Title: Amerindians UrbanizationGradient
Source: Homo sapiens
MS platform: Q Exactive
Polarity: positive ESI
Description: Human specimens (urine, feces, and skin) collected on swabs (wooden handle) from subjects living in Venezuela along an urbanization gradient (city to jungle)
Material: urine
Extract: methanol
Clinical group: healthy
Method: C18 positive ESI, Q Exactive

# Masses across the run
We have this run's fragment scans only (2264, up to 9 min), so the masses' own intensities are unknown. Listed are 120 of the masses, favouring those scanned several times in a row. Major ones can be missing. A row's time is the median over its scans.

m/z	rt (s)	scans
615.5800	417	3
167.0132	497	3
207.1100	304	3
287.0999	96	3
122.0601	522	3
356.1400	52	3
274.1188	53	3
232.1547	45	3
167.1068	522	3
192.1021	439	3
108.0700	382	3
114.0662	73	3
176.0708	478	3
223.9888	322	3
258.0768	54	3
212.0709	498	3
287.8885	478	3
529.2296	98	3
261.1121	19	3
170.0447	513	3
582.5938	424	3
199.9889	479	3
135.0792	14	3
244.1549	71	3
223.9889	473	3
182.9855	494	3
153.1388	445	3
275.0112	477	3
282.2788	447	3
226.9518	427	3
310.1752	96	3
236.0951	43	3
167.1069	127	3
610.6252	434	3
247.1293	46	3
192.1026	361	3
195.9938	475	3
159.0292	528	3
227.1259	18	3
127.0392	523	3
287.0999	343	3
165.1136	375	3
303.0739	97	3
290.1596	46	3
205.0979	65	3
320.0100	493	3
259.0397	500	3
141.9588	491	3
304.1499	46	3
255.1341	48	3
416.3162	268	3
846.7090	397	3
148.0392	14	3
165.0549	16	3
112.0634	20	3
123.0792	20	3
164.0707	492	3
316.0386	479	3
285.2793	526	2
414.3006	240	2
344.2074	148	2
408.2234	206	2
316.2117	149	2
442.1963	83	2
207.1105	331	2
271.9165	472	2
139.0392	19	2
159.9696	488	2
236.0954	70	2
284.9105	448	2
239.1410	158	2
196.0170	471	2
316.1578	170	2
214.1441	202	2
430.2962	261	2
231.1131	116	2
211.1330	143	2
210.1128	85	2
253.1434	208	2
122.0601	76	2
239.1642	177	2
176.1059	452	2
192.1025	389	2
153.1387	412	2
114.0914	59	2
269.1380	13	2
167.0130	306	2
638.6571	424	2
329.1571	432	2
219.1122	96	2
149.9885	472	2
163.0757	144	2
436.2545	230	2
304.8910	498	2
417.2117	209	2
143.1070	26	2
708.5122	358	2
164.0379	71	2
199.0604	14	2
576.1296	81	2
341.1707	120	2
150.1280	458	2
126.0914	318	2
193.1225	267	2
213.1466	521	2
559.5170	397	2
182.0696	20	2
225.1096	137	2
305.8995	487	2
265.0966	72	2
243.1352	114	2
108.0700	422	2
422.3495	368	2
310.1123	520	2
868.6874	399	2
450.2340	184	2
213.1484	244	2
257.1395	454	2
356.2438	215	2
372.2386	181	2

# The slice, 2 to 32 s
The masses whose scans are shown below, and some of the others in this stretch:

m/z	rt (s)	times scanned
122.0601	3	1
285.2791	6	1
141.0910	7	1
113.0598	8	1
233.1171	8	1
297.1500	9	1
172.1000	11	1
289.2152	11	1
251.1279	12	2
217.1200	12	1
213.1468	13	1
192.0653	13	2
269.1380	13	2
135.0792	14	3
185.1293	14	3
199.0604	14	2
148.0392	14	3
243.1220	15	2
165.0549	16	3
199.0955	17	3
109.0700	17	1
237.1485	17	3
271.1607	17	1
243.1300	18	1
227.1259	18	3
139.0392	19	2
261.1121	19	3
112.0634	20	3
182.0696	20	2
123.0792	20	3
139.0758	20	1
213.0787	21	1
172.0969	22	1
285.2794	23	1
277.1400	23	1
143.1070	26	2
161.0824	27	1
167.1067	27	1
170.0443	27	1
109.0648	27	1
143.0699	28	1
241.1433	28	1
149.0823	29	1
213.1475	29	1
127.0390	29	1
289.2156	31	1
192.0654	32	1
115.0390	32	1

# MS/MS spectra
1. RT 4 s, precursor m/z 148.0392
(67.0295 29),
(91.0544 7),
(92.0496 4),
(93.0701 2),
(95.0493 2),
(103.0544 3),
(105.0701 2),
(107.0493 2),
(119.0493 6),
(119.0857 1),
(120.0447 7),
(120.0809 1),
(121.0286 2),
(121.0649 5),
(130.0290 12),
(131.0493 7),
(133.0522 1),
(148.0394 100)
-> The ion is C8H6NO2+.

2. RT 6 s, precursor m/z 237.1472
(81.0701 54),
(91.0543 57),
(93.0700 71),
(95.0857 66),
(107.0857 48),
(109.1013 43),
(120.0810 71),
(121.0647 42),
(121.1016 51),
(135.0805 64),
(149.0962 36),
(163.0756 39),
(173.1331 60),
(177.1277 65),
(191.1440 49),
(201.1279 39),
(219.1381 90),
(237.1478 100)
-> By mass alone: 173.1331 C13H17+, 121.1016 C9H13+, 109.1013 C8H13+, 107.0857 C8H11+, 95.0857 C7H11+, 93.0700 C7H9+, 91.0543 C7H7+, 81.0701 C6H9+.

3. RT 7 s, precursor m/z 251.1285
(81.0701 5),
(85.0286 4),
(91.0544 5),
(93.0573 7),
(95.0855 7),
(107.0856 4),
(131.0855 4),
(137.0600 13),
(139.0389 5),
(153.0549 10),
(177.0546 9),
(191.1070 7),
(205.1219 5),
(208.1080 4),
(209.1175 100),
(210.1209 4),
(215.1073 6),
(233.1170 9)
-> Probably not a sample metabolite as such: magnesium adduct ion, MgC14H17N3+.

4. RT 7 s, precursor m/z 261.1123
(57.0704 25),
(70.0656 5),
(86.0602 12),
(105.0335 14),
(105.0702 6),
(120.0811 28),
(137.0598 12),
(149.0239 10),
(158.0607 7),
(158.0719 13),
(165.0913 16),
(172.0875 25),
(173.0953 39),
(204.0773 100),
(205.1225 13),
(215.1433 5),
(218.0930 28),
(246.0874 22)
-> Precursor ion composition C15H17O4+; no structure assigned.
Annotated peaks: 246.0874: C14H14O4+• | 218.0930: C13H14O3+• | 205.1225: C13H17O2+ loss of C2O2 | 204.0773: C12H12O3+• | 173.0953: C12H13O+ loss of C3H4O3 | 172.0875: C12H12O+• | 165.0913: C10H13O2+ loss of C5H4O2 | 158.0719: C11H10O+• | 149.0239: C8H5O3+ loss of C7H12O | 137.0598: C8H9O2+ loss of C7H8O2 | 105.0702: C8H9+ loss of C7H8O4 | 105.0335: C7H5O+ loss of C8H12O3 | 57.0704: C4H9+

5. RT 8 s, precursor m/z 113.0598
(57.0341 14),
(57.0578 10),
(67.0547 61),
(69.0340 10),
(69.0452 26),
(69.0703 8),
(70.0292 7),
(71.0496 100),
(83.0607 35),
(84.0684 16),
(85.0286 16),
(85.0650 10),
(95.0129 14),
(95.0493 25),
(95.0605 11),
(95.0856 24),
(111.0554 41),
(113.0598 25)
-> C6H9O2+; most likely C6H8O2 as [M+H]+. No structure assigned.
Annotated peaks: 113.0598: precursor | 95.0493: C6H7O+ loss of H2O | 85.0650: C5H9O+ loss of CO | 85.0286: C4H5O2+ loss of C2H4 | 71.0496: C4H7O+ loss of C2H2O | 69.0703: C5H9+ loss of CO2 | 69.0340: C4H5O+ loss of C2H4O | 67.0547: C5H7+ loss of CH2O2 | 57.0341: C3H5O+ loss of C3H4O

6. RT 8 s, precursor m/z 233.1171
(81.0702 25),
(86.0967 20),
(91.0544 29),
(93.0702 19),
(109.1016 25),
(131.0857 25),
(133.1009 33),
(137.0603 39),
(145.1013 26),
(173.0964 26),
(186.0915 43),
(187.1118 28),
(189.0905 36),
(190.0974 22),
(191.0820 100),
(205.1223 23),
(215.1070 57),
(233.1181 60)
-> Losses from the precursor: H2O to 215.1070, CO to 205.1223, CH2O2 to 187.1118, C2H4O2 to 173.0964. By mass alone: 145.1013 C11H13+, 133.1009 C10H13+, 131.0857 C10H11+, 109.1016 C8H13+, 93.0702 C7H9+, 91.0544 C7H7+, 86.0967 C5H12N+, 81.0702 C6H9+.

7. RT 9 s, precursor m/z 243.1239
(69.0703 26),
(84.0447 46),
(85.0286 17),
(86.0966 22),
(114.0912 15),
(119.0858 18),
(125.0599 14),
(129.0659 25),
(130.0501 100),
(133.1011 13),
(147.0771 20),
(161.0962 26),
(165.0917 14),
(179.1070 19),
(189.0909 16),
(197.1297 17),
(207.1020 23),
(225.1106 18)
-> Losses from the precursor: 2 H2O to 207.1020, CH2O2 + H2O to 179.1070. By mass alone: 133.1011 C10H13+, 119.0858 C9H11+, 86.0966 C5H12N+, 85.0286 C4H5O2+, 84.0447 C4H6NO+, 69.0703 C5H9+.

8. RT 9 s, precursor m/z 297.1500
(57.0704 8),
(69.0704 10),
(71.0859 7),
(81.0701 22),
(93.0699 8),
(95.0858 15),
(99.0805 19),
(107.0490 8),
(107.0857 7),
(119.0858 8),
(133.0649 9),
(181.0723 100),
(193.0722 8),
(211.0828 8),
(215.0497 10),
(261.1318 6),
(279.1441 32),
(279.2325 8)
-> By mass alone: 119.0858 C9H11+, 107.0857 C8H11+, 95.0858 C7H11+, 93.0699 C7H9+, 81.0701 C6H9+, 71.0859 C5H11+, 69.0704 C5H9+, 57.0704 C4H9+.

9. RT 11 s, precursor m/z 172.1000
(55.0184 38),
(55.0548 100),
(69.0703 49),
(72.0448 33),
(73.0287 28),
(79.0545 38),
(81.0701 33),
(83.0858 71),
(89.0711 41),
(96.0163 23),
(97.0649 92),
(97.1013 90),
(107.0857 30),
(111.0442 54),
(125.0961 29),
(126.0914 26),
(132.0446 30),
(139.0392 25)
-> By mass alone: 97.1013 C7H13+.

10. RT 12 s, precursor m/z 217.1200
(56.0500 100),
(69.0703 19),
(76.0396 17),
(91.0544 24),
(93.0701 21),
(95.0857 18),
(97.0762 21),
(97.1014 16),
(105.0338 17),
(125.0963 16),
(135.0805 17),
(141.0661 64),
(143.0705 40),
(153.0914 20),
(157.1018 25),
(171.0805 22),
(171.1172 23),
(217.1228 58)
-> Best ion formula, uncertain: C14H17O2+.
Annotated peaks: 217.1228: precursor | 171.1172: C13H15+ loss of CH2O2 | 171.0805: C12H11O+ loss of C2H6O | 157.1018: C12H13+ loss of C2H4O2 | 153.0914: C9H13O2+ loss of C5H4 | 135.0805: C9H11O+ loss of C5H6O | 125.0963: C8H13O+ loss of C6H4O | 105.0338: C7H5O+ loss of C7H12O | 97.1014: C7H13+ loss of C7H4O2 | 95.0857: C7H11+ loss of C7H6O2 | 93.0701: C7H9+ loss of C7H8O2 | 91.0544: C7H7+ loss of C7H10O2 | 69.0703: C5H9+ loss of C9H8O2

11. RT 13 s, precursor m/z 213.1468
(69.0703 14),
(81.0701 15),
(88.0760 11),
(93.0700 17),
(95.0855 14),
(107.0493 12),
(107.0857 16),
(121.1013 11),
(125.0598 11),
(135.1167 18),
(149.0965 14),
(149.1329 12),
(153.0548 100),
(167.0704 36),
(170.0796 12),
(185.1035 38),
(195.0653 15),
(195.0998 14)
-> Best ion formula, uncertain: C12H21O3+. Some main peaks are unassigned, so the spectrum may be mixed.

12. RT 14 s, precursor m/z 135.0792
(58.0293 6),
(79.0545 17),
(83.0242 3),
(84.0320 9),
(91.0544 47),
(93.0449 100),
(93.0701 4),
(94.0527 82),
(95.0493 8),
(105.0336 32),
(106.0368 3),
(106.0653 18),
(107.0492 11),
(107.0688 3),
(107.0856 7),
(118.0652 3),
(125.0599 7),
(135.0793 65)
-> Losses from the precursor: C2H4 to 107.0492. By mass alone: 107.0856 C8H11+, 106.0653 C7H8N+, 93.0449 C5H5N2+, 91.0544 C7H7+, 79.0545 C6H7+.

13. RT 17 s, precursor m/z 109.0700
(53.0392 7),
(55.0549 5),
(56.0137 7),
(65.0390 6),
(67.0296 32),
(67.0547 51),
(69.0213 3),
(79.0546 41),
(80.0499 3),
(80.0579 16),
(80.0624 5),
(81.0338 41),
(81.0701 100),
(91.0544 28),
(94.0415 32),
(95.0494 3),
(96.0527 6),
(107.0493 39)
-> No annotation.

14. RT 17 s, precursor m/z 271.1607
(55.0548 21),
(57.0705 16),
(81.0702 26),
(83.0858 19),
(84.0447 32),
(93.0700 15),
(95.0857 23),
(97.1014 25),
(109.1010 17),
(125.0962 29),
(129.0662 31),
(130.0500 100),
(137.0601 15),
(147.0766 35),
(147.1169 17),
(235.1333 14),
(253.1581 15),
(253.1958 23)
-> By mass alone: 84.0447 C4H6NO+, 57.0705 C4H9+, 55.0548 C4H7+.

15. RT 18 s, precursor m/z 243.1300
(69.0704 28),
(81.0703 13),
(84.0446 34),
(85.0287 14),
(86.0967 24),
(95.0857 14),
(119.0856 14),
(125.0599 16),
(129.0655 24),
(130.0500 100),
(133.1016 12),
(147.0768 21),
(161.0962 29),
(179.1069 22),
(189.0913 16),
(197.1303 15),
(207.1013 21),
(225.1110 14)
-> By mass alone: 86.0967 C5H12N+, 69.0704 C5H9+.

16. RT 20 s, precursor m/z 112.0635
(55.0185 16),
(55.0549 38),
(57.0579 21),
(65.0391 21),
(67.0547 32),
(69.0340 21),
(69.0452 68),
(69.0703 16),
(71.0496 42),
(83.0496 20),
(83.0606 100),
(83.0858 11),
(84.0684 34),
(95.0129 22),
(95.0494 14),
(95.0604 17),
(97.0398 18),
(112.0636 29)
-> Losses from the precursor: CO to 84.0684. By mass alone: 97.0398 C4H5N2O+, 95.0604 C5H7N2+, 83.0606 C4H7N2+, 69.0452 C3H5N2+, 67.0547 C5H7+, 65.0391 C5H5+, 55.0549 C4H7+, 55.0185 C3H3O+.

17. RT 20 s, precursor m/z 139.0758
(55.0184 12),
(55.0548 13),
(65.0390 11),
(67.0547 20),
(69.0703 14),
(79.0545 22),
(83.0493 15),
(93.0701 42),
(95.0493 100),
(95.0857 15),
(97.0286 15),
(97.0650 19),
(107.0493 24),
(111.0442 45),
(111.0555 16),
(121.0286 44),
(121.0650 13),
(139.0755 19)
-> C8H11O2+; most likely C8H10O2 as [M+H]+. No structure assigned.
Annotated peaks: 139.0755: precursor | 121.0650: C8H9O+ loss of H2O | 111.0442: C6H7O2+ loss of C2H4 | 107.0493: C7H7O+ loss of CH4O | 97.0650: C6H9O+ loss of C2H2O | 97.0286: C5H5O2+ loss of C3H6 | 95.0857: C7H11+ loss of CO2 | 95.0493: C6H7O+ loss of C2H4O | 93.0701: C7H9+ loss of CH2O2 | 83.0493: C5H7O+ loss of C3H4O | 79.0545: C6H7+ loss of C2H4O2 | 69.0703: C5H9+ loss of C3H2O2 | 67.0547: C5H7+ loss of C3H4O2 | 65.0390: C5H5+ loss of C3H6O2 | 55.0548: C4H7+ loss of C4H4O2 | 55.0184: C3H3O+ loss of C5H8O

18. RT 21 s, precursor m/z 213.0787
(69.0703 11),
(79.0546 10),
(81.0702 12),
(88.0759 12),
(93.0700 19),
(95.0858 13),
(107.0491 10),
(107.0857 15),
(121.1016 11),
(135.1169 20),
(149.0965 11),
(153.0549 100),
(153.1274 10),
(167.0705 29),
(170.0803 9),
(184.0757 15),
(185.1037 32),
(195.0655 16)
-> By mass alone: 121.1016 C9H13+, 107.0857 C8H11+, 95.0858 C7H11+, 93.0700 C7H9+, 81.0702 C6H9+, 79.0546 C6H7+, 69.0703 C5H9+.

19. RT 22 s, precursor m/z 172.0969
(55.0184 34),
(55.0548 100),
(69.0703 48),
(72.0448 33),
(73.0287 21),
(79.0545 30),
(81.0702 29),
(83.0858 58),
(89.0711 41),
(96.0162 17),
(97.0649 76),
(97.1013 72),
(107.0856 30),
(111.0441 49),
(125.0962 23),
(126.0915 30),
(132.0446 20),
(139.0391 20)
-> C8H14NO3+; most likely C8H13NO3 as [M+H]+. No structure assigned.
Annotated peaks: 126.0915: C7H12NO+ loss of CH2O2 | 111.0441: C6H7O2+ loss of C2H7NO | 97.1013: C7H13+ loss of CHNO3 | 97.0649: C6H9O+ loss of C2H5NO2 | 83.0858: C6H11+ loss of C2H3NO3 | 81.0702: C6H9+ loss of C2H5NO3 | 79.0545: C6H7+ loss of C2H7NO3 | 73.0287: C3H5O2+ loss of C5H9NO | 72.0448: C3H6NO+ loss of C5H8O2 | 69.0703: C5H9+ loss of C3H5NO3 | 55.0548: C4H7+ loss of C4H7NO3 | 55.0184: C3H3O+ loss of C5H11NO2

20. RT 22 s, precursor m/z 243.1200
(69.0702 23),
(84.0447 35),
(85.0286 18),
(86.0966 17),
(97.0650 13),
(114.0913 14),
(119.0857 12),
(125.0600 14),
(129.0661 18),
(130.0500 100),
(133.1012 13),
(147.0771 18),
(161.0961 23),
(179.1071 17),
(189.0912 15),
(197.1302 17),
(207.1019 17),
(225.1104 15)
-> Losses from the precursor: H2O to 225.1104. By mass alone: 133.1012 C10H13+, 119.0857 C9H11+, 86.0966 C5H12N+, 84.0447 C4H6NO+, 69.0702 C5H9+.

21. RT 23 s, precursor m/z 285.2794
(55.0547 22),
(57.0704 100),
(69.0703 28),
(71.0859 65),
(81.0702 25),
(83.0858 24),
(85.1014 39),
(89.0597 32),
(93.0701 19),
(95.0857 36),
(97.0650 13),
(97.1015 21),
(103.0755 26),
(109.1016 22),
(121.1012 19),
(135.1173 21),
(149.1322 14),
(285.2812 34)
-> [M+H]+ of C18H36O2; probably stearic acid, CCCCCCCCCCCCCCCCCC(=O)O or a near isomer. Likely class: Fatty Acyls.
Structure candidates for C18H36O2 [M+H]+, most likely first: stearic acid, CCCCCCCCCCCCCCCCCC(=O)O (27%) | ethyl hexadecanoate, CCCCCCCCCCCCCCCC(=O)OCC (6%) | not listed (67%)
Annotated peaks: 285.2812: precursor | 149.1322: C11H17+ | 135.1173: C10H15+ | 121.1012: C9H13+ | 109.1016: C8H13+ | 103.0755: C5H11O2+ loss of C13H26 | 97.1015: C7H13+ loss of C11H24O2 | 97.0650: C6H9O+ | 95.0857: C7H11+ | 93.0701: C7H9+ | 85.1014: C6H13+ | 83.0858: C6H11+ | 81.0702: C6H9+ | 71.0859: C5H11+ | 69.0703: C5H9+ | 57.0704: C4H9+ | 55.0547: C4H7+

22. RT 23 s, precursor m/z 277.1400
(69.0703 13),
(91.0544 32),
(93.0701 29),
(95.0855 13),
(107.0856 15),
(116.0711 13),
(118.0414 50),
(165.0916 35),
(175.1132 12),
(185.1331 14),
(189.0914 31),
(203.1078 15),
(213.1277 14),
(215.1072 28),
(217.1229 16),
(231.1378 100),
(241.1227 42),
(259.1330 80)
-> By mass alone: 116.0711 C5H10NO2+, 107.0856 C8H11+, 95.0855 C7H11+, 93.0701 C7H9+, 91.0544 C7H7+, 69.0703 C5H9+.

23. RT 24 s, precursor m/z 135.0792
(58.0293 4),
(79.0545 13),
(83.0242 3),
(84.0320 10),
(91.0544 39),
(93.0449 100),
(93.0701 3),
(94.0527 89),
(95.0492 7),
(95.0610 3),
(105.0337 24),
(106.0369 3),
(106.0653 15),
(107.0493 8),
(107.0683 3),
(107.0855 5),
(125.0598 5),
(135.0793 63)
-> By mass alone: 106.0653 C7H8N+, 93.0449 C5H5N2+, 91.0544 C7H7+, 79.0545 C6H7+.

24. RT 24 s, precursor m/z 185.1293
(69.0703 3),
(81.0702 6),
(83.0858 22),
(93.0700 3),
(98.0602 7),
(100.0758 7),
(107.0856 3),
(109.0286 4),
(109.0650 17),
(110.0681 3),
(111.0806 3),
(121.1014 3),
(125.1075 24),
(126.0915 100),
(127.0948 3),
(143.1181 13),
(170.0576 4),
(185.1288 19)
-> C9H17N2O2+; most likely C9H16N2O2 as [M+H]+. No structure assigned.
Structure candidates for C9H16N2O2 [M+H]+, most likely first: N-[3-(2-oxopyrrolidin-1-yl)propyl]acetamide, CC(=O)NCCCN1CCCC1=O (36%) | not listed (64%)
Annotated peaks: 185.1288: precursor | 143.1181: C7H15N2O+ loss of C2H2O | 126.0915: C7H12NO+ loss of C2H5NO | 125.1075: C7H13N2+ loss of C2H4O2 | 109.0650: C7H9O+ loss of C2H8N2O | 100.0758: C5H10NO+ loss of C4H7NO | 98.0602: C5H8NO+ loss of C4H9NO | 83.0858: C6H11+ loss of C3H6N2O2 | 81.0702: C6H9+ loss of C3H8N2O2

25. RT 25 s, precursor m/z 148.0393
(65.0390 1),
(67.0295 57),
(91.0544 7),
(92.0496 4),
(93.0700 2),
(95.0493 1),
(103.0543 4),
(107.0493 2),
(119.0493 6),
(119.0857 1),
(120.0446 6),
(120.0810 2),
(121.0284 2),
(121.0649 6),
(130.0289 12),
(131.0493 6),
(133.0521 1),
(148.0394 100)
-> The ion is C8H6NO2+.

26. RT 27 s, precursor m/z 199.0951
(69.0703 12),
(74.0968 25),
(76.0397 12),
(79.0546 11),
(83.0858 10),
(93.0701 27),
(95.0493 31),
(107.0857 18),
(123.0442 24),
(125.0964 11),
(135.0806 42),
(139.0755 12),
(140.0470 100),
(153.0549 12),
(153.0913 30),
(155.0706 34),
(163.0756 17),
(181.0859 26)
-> C10H15O4+; most likely C10H14O4 as [M+H]+. No structure assigned.
Annotated peaks: 181.0859: C10H13O3+ loss of H2O | 163.0756: C10H11O2+ loss of 2 H2O | 155.0706: C8H11O3+ loss of C2H4O | 153.0913: C9H13O2+ loss of CH2O2 | 153.0549: C8H9O3+ loss of C2H6O | 140.0470: C7H8O3+• | 139.0755: C8H11O2+ loss of C2H4O2 | 135.0806: C9H11O+ loss of CH2O2 + H2O | 125.0964: C8H13O+ loss of C2H2O3 | 123.0442: C7H7O2+ loss of C3H8O2 | 107.0857: C8H11+ loss of C2H4O4 | 95.0493: C6H7O+ loss of C4H8O3 | 93.0701: C7H9+ loss of C3H6O4 | 83.0858: C6H11+ loss of C4H4O4 | 79.0546: C6H7+ loss of C4H8O4 | 69.0703: C5H9+ loss of C5H6O4

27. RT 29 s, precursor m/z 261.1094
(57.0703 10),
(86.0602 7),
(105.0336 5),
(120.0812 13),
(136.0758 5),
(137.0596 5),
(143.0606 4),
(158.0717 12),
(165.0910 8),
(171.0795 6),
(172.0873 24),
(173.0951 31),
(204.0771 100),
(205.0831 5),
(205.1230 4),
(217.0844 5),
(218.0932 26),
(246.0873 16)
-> By mass alone: 86.0602 C4H8NO+, 57.0703 C4H9+.

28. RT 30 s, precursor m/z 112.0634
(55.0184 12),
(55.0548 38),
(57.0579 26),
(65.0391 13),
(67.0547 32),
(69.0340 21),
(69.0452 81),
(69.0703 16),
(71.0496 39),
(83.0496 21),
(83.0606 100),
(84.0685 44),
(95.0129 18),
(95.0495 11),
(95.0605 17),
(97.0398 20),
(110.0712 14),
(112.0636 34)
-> Losses from the precursor: CO to 84.0685. By mass alone: 97.0398 C4H5N2O+, 95.0605 C5H7N2+, 83.0606 C4H7N2+, 69.0452 C3H5N2+, 67.0547 C5H7+, 65.0391 C5H5+, 55.0548 C4H7+, 55.0184 C3H3O+.

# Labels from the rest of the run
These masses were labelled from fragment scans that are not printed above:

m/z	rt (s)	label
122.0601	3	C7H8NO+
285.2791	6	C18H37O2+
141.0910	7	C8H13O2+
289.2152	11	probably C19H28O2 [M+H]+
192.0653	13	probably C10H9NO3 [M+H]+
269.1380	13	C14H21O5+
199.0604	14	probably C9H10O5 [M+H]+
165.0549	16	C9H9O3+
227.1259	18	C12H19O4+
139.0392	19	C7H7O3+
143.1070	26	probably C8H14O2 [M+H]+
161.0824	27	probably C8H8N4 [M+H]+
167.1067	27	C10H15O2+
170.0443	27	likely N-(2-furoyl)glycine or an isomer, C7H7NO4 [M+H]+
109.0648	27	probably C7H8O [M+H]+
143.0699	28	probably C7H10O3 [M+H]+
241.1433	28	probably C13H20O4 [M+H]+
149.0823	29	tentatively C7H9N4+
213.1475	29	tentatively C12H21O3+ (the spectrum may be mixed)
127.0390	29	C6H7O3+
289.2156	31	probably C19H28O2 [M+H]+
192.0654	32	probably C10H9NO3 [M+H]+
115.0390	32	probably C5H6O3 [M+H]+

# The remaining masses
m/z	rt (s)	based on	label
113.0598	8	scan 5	probably C6H8O2 [M+H]+
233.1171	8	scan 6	unlabelled
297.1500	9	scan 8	unlabelled
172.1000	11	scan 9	unlabelled
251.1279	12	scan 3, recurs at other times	probably a magnesium adduct ion (perhaps background, or a peak's tail)
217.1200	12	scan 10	tentatively C14H17O2+
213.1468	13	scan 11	tentatively C12H21O3+ (the spectrum may be mixed)
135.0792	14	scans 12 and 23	unlabelled
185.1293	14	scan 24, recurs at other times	probably C9H16N2O2 [M+H]+ (perhaps background, or a peak's tail)
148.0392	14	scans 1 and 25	probably C8H6NO2+
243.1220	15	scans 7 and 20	unlabelled
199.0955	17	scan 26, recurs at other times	probably C10H14O4 [M+H]+ (perhaps background, or a peak's tail)
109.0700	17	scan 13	unlabelled
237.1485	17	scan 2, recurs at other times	unlabelled (perhaps background, or a peak's tail)
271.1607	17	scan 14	unlabelled
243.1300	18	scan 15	unlabelled
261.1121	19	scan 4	C15H17O4+
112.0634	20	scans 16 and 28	unlabelled
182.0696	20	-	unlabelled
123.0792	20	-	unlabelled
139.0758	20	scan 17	probably C8H10O2 [M+H]+
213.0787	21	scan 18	unlabelled
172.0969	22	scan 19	probably C8H13NO3 [M+H]+
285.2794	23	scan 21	likely stearic acid or an isomer, C18H36O2 [M+H]+
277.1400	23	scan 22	unlabelled